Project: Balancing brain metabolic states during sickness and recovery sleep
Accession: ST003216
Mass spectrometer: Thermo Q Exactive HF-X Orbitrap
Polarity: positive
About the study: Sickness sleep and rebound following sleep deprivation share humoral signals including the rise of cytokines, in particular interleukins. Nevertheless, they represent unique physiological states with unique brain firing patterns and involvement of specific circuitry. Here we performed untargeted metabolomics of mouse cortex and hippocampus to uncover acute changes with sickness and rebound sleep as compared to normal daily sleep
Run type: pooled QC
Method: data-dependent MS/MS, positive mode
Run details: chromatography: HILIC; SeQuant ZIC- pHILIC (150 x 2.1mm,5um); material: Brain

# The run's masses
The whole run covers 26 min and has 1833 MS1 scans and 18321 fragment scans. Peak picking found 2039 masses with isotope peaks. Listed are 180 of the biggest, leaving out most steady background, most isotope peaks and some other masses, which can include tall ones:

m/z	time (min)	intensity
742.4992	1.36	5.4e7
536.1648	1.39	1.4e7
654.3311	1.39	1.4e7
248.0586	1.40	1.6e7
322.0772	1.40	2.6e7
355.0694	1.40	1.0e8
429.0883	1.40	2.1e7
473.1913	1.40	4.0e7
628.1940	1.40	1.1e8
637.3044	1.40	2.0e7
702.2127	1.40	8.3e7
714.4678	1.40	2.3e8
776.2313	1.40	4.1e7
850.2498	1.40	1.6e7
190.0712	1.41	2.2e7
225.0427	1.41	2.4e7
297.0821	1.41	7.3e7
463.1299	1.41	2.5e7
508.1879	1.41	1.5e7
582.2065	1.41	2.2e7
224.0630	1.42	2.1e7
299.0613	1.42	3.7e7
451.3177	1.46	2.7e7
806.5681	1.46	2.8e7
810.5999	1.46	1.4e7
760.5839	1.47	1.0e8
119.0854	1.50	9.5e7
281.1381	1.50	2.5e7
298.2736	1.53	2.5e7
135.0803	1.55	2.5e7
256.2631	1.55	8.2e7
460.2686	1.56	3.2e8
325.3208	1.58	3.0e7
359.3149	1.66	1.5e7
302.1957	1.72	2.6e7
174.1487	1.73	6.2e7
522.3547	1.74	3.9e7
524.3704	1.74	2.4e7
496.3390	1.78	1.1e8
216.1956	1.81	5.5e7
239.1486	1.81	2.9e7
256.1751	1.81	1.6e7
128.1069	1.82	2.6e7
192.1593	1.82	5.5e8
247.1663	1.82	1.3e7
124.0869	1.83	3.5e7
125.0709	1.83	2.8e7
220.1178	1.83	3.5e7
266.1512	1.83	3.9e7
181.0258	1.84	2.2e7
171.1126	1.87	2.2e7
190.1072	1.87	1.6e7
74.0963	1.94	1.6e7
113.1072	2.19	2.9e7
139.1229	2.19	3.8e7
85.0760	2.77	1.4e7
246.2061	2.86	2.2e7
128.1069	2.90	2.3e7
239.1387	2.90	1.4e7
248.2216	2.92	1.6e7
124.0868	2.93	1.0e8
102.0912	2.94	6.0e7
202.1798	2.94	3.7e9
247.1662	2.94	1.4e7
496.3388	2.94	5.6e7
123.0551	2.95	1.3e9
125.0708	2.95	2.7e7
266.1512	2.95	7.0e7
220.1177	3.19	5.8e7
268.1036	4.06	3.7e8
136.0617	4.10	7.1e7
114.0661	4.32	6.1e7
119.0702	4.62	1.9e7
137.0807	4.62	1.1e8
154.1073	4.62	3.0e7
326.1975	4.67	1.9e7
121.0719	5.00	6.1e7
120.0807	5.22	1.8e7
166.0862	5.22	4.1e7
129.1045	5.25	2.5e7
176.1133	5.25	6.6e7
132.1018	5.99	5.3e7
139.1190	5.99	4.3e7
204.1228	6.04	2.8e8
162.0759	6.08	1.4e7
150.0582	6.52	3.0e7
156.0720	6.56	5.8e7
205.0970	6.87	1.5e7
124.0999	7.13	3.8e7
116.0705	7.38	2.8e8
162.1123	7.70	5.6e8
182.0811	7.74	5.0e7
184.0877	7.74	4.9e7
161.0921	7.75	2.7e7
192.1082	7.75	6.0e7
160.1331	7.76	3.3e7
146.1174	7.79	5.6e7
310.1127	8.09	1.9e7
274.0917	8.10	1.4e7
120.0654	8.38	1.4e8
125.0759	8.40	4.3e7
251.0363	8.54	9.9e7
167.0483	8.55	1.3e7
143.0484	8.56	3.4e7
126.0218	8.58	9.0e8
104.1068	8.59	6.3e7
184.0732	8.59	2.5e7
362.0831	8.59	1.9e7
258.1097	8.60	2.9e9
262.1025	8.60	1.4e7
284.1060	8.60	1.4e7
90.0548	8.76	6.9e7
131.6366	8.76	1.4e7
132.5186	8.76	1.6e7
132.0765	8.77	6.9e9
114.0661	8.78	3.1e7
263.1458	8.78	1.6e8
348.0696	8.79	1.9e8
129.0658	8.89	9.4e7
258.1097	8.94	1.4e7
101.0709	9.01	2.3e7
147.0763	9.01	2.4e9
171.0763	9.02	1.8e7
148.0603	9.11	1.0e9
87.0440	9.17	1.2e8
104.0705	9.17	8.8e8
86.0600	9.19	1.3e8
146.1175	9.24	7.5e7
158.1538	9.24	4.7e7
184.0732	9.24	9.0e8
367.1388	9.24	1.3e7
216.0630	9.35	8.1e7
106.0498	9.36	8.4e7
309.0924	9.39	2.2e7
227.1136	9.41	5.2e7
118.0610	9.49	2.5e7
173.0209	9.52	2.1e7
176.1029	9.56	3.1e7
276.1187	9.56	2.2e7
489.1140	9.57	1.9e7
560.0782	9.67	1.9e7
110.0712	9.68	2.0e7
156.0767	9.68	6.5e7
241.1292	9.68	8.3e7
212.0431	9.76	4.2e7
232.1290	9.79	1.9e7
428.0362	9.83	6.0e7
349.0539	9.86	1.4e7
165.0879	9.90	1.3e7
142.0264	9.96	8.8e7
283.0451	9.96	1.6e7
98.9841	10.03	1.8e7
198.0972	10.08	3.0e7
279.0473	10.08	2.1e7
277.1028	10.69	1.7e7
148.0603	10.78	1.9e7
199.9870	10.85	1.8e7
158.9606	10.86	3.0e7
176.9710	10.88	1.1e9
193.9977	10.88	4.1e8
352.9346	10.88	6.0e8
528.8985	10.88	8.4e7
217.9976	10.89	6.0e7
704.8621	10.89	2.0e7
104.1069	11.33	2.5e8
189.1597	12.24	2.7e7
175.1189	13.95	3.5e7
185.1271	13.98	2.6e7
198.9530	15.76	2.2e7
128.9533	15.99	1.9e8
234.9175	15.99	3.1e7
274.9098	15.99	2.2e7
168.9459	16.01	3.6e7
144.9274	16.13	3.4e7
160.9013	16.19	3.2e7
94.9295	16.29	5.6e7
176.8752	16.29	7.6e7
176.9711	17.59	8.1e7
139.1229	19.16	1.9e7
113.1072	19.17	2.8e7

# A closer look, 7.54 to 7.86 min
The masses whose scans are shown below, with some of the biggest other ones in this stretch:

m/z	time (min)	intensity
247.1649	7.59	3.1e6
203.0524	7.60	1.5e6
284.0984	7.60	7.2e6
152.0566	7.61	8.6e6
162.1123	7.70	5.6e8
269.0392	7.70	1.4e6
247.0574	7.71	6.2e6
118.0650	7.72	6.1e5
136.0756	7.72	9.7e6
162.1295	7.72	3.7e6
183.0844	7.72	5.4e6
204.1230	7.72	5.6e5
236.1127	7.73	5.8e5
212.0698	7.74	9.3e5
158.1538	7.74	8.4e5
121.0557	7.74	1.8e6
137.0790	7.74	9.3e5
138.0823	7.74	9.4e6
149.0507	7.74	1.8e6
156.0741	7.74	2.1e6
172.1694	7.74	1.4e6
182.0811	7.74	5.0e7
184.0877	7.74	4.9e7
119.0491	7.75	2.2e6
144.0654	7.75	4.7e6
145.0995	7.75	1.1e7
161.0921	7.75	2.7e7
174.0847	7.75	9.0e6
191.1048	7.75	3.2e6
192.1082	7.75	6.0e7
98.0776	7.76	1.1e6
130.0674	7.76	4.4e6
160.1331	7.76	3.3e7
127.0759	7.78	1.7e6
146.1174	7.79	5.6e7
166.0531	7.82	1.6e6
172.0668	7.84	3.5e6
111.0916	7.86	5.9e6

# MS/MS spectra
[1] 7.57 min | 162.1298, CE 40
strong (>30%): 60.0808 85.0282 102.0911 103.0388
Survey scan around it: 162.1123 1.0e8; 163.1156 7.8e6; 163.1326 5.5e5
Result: Low-mass fragments fit 60.0808 C3H10N+. The spectrum may be mixed.

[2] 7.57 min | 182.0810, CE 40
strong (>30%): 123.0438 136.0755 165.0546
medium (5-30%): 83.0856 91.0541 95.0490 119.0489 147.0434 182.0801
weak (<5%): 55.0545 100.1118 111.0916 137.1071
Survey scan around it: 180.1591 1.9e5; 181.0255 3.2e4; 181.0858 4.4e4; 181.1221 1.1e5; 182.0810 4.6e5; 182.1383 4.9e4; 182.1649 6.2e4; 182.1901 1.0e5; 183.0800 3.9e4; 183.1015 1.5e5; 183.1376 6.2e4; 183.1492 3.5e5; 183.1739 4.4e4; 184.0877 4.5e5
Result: Level 2: Tyrosine | C9H11NO3 | [M+H]+ | NC(Cc1ccc(O)cc1)C(=O)O Stereochemistry is not determined.
Peaks:
  91.0541: C7H7+ (C2H5NO3 lost)
  95.0490: C6H7O+ (C3H5NO2 lost)
  119.0489: C8H7O+ (CH5NO2 lost)
  123.0438: C7H7O2+ (C2H5NO lost)
  136.0755: C8H10NO+ (CH2O2 lost)
  147.0434: C9H7O2+ (H2O + NH3 lost)
  165.0546: C9H9O3+ (NH3 lost)
  182.0801: C9H12NO3+ precursor

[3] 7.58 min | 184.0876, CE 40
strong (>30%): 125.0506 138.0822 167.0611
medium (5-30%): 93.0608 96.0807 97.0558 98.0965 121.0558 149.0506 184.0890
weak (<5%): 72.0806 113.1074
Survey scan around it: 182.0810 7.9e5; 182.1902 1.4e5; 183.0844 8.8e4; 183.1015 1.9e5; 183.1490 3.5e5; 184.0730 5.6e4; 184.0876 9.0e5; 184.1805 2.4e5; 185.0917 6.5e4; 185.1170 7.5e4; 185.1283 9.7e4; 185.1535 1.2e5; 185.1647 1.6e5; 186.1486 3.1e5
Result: Best ion formula, uncertain: C9H12NO3+. The selected precursor is its M+2 isotope peak.

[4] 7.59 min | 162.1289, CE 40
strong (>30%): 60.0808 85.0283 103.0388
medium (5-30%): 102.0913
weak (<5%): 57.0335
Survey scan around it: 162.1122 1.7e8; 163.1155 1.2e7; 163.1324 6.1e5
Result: No annotation. The spectrum may be mixed.

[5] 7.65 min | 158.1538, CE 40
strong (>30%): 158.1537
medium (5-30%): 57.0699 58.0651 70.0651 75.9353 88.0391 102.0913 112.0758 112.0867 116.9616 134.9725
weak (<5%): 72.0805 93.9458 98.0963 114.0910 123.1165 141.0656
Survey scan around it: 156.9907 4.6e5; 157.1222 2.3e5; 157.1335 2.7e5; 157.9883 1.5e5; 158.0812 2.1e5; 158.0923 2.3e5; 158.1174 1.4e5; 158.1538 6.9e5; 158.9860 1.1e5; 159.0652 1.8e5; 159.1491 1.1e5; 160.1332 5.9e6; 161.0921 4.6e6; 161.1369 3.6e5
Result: Best ion formula, uncertain: C9H20NO+. The spectrum may be mixed.

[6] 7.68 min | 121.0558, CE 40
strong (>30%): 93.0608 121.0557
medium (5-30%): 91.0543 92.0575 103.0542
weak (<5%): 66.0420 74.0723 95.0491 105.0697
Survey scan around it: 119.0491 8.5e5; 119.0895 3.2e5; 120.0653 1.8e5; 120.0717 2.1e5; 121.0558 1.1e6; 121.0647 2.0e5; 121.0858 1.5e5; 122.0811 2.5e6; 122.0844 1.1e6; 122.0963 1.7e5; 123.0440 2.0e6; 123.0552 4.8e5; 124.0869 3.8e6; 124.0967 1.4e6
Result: Composition C8H7O+; not identified further. The selected precursor is its M+2 isotope peak.

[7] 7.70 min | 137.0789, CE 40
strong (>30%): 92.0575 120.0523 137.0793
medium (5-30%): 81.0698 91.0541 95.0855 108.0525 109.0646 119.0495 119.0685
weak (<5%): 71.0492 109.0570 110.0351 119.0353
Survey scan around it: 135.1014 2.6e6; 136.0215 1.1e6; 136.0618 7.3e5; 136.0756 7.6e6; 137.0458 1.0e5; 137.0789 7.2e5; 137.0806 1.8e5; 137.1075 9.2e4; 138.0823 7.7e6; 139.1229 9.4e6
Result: Composition C8H10NO+; not identified further. The selected precursor is its M+1 isotope peak.

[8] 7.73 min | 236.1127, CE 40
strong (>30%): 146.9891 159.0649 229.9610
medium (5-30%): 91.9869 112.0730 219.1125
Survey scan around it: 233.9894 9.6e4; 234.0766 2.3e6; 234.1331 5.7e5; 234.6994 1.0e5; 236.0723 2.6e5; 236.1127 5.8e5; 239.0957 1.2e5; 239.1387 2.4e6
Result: Tentatively triacetin, CC(=O)OCC(COC(C)=O)OC(C)=O (C9H14O6, [M+NH4]+).

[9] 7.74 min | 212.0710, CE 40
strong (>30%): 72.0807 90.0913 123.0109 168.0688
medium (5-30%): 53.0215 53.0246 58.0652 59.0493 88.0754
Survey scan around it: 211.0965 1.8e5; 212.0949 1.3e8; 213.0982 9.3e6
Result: Low-mass fragments fit 90.0913 C4H12NO+, 88.0754 C4H10NO+, 72.0807 C4H10N+, 59.0493 C3H7O+, 58.0652 C3H8N+. The spectrum may be mixed.

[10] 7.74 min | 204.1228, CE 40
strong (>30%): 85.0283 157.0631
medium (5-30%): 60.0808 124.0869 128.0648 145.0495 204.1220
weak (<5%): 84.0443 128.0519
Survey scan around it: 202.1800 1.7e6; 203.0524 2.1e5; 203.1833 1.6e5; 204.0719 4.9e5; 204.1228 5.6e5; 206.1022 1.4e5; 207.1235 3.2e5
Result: Composition C9H18NO4+; not identified further.

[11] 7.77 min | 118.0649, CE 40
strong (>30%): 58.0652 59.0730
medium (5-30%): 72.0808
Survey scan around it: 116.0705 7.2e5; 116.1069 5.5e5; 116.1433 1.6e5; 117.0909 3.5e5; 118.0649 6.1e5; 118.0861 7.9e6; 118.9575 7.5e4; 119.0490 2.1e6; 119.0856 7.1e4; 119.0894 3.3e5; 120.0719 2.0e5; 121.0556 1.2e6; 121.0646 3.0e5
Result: Composition C8H8N+; not identified further. The spectrum may be mixed.

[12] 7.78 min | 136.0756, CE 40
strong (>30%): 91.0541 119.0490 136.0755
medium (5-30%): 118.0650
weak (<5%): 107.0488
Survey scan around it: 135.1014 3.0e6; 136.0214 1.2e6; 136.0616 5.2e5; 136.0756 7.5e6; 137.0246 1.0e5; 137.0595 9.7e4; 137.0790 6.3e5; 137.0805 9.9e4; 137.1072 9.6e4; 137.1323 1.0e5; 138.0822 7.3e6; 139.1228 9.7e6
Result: Composition C8H10NO+; not identified further. Possibly formed in the source.
Peaks:
  91.0541: C7H7+ (CH3NO lost)
  107.0488: C7H7O+ (CH3N lost)
  118.0650: C8H8N+ (H2O lost)
  119.0490: C8H7O+ (NH3 lost)
  136.0755: C8H10NO+ precursor

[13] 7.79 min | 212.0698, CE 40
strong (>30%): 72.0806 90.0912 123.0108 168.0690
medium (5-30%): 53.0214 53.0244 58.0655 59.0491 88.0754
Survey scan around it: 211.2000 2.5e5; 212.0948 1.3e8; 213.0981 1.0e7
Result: Low-mass fragments fit 90.0912 C4H12NO+, 88.0754 C4H10NO+, 72.0806 C4H10N+, 59.0491 C3H7O+, 58.0655 C3H8N+. The spectrum may be mixed.

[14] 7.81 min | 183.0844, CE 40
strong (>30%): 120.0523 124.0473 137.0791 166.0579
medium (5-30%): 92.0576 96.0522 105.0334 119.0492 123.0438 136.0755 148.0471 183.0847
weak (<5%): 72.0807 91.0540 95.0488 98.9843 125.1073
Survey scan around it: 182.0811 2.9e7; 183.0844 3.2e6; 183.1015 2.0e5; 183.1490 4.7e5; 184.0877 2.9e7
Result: Composition C9H12NO3+; not identified further. The selected precursor is its M+1 isotope peak.

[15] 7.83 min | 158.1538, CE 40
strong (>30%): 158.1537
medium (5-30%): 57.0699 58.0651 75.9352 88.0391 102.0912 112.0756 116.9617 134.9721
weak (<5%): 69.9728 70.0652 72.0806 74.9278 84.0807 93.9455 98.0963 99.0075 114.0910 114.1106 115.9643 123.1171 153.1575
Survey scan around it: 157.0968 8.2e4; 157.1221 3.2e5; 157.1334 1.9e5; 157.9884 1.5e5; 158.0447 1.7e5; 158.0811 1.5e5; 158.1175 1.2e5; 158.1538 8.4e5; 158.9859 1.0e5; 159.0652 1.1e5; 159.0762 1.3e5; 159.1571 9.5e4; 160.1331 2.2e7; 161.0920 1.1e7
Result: Best ion formula, uncertain: C9H20NO+.

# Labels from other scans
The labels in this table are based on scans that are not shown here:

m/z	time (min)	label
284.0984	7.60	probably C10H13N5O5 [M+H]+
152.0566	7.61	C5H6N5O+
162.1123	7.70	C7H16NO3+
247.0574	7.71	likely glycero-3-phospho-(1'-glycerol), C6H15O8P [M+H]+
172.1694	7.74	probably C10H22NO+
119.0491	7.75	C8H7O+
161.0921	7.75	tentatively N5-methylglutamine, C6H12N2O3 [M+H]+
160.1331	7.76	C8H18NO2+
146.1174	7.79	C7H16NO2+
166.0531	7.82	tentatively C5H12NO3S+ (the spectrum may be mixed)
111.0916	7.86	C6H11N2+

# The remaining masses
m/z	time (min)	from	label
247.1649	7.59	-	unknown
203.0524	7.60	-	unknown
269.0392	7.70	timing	probably [M+Na]+ of the molecule that gives 247.0574 (likely glycero-3-phospho-(1'-glycerol))
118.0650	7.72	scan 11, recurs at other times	probably C8H8N+ (the spectrum may be mixed) (perhaps background, or a peak's tail)
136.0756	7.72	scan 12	C8H10NO+
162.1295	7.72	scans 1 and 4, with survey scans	probably an isotope peak of 160.1331
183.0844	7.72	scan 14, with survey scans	probably an isotope peak of 182.0811
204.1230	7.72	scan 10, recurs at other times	probably C9H18NO4+ (perhaps background, or a peak's tail)
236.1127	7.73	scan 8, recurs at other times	tentatively triacetin, C9H14O6 [M+NH4]+ (perhaps background, or a peak's tail)
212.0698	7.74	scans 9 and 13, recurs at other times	unknown (perhaps background, or a peak's tail)
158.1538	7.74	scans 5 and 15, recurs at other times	tentatively C9H20NO+ (the spectrum may be mixed) (perhaps background, or a peak's tail)
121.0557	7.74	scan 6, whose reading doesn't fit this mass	unknown
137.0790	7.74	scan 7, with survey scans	probably an isotope peak of 136.0756
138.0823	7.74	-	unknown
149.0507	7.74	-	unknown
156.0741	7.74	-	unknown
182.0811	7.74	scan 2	putatively Tyrosine, C9H11NO3 [M+H]+
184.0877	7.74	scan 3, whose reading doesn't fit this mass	unknown
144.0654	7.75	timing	probably [M+H-NH3]+ of the molecule that gives 161.0921 (tentatively N5-methylglutamine)
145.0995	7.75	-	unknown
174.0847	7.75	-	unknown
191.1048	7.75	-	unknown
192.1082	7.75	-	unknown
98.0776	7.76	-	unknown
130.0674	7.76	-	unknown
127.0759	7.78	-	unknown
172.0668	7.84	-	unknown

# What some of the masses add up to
- At 7.71 min, 2 masses probably come from one molecule, likely glycero-3-phospho-(1'-glycerol) (C6H15O8P): 247.0574 [M+H]+ and 269.0392 [M+Na]+.
- At 7.75 min, 2 masses probably come from one molecule, tentatively N5-methylglutamine (C6H12N2O3): 161.0921 [M+H]+ and 144.0654 [M+H-NH3]+.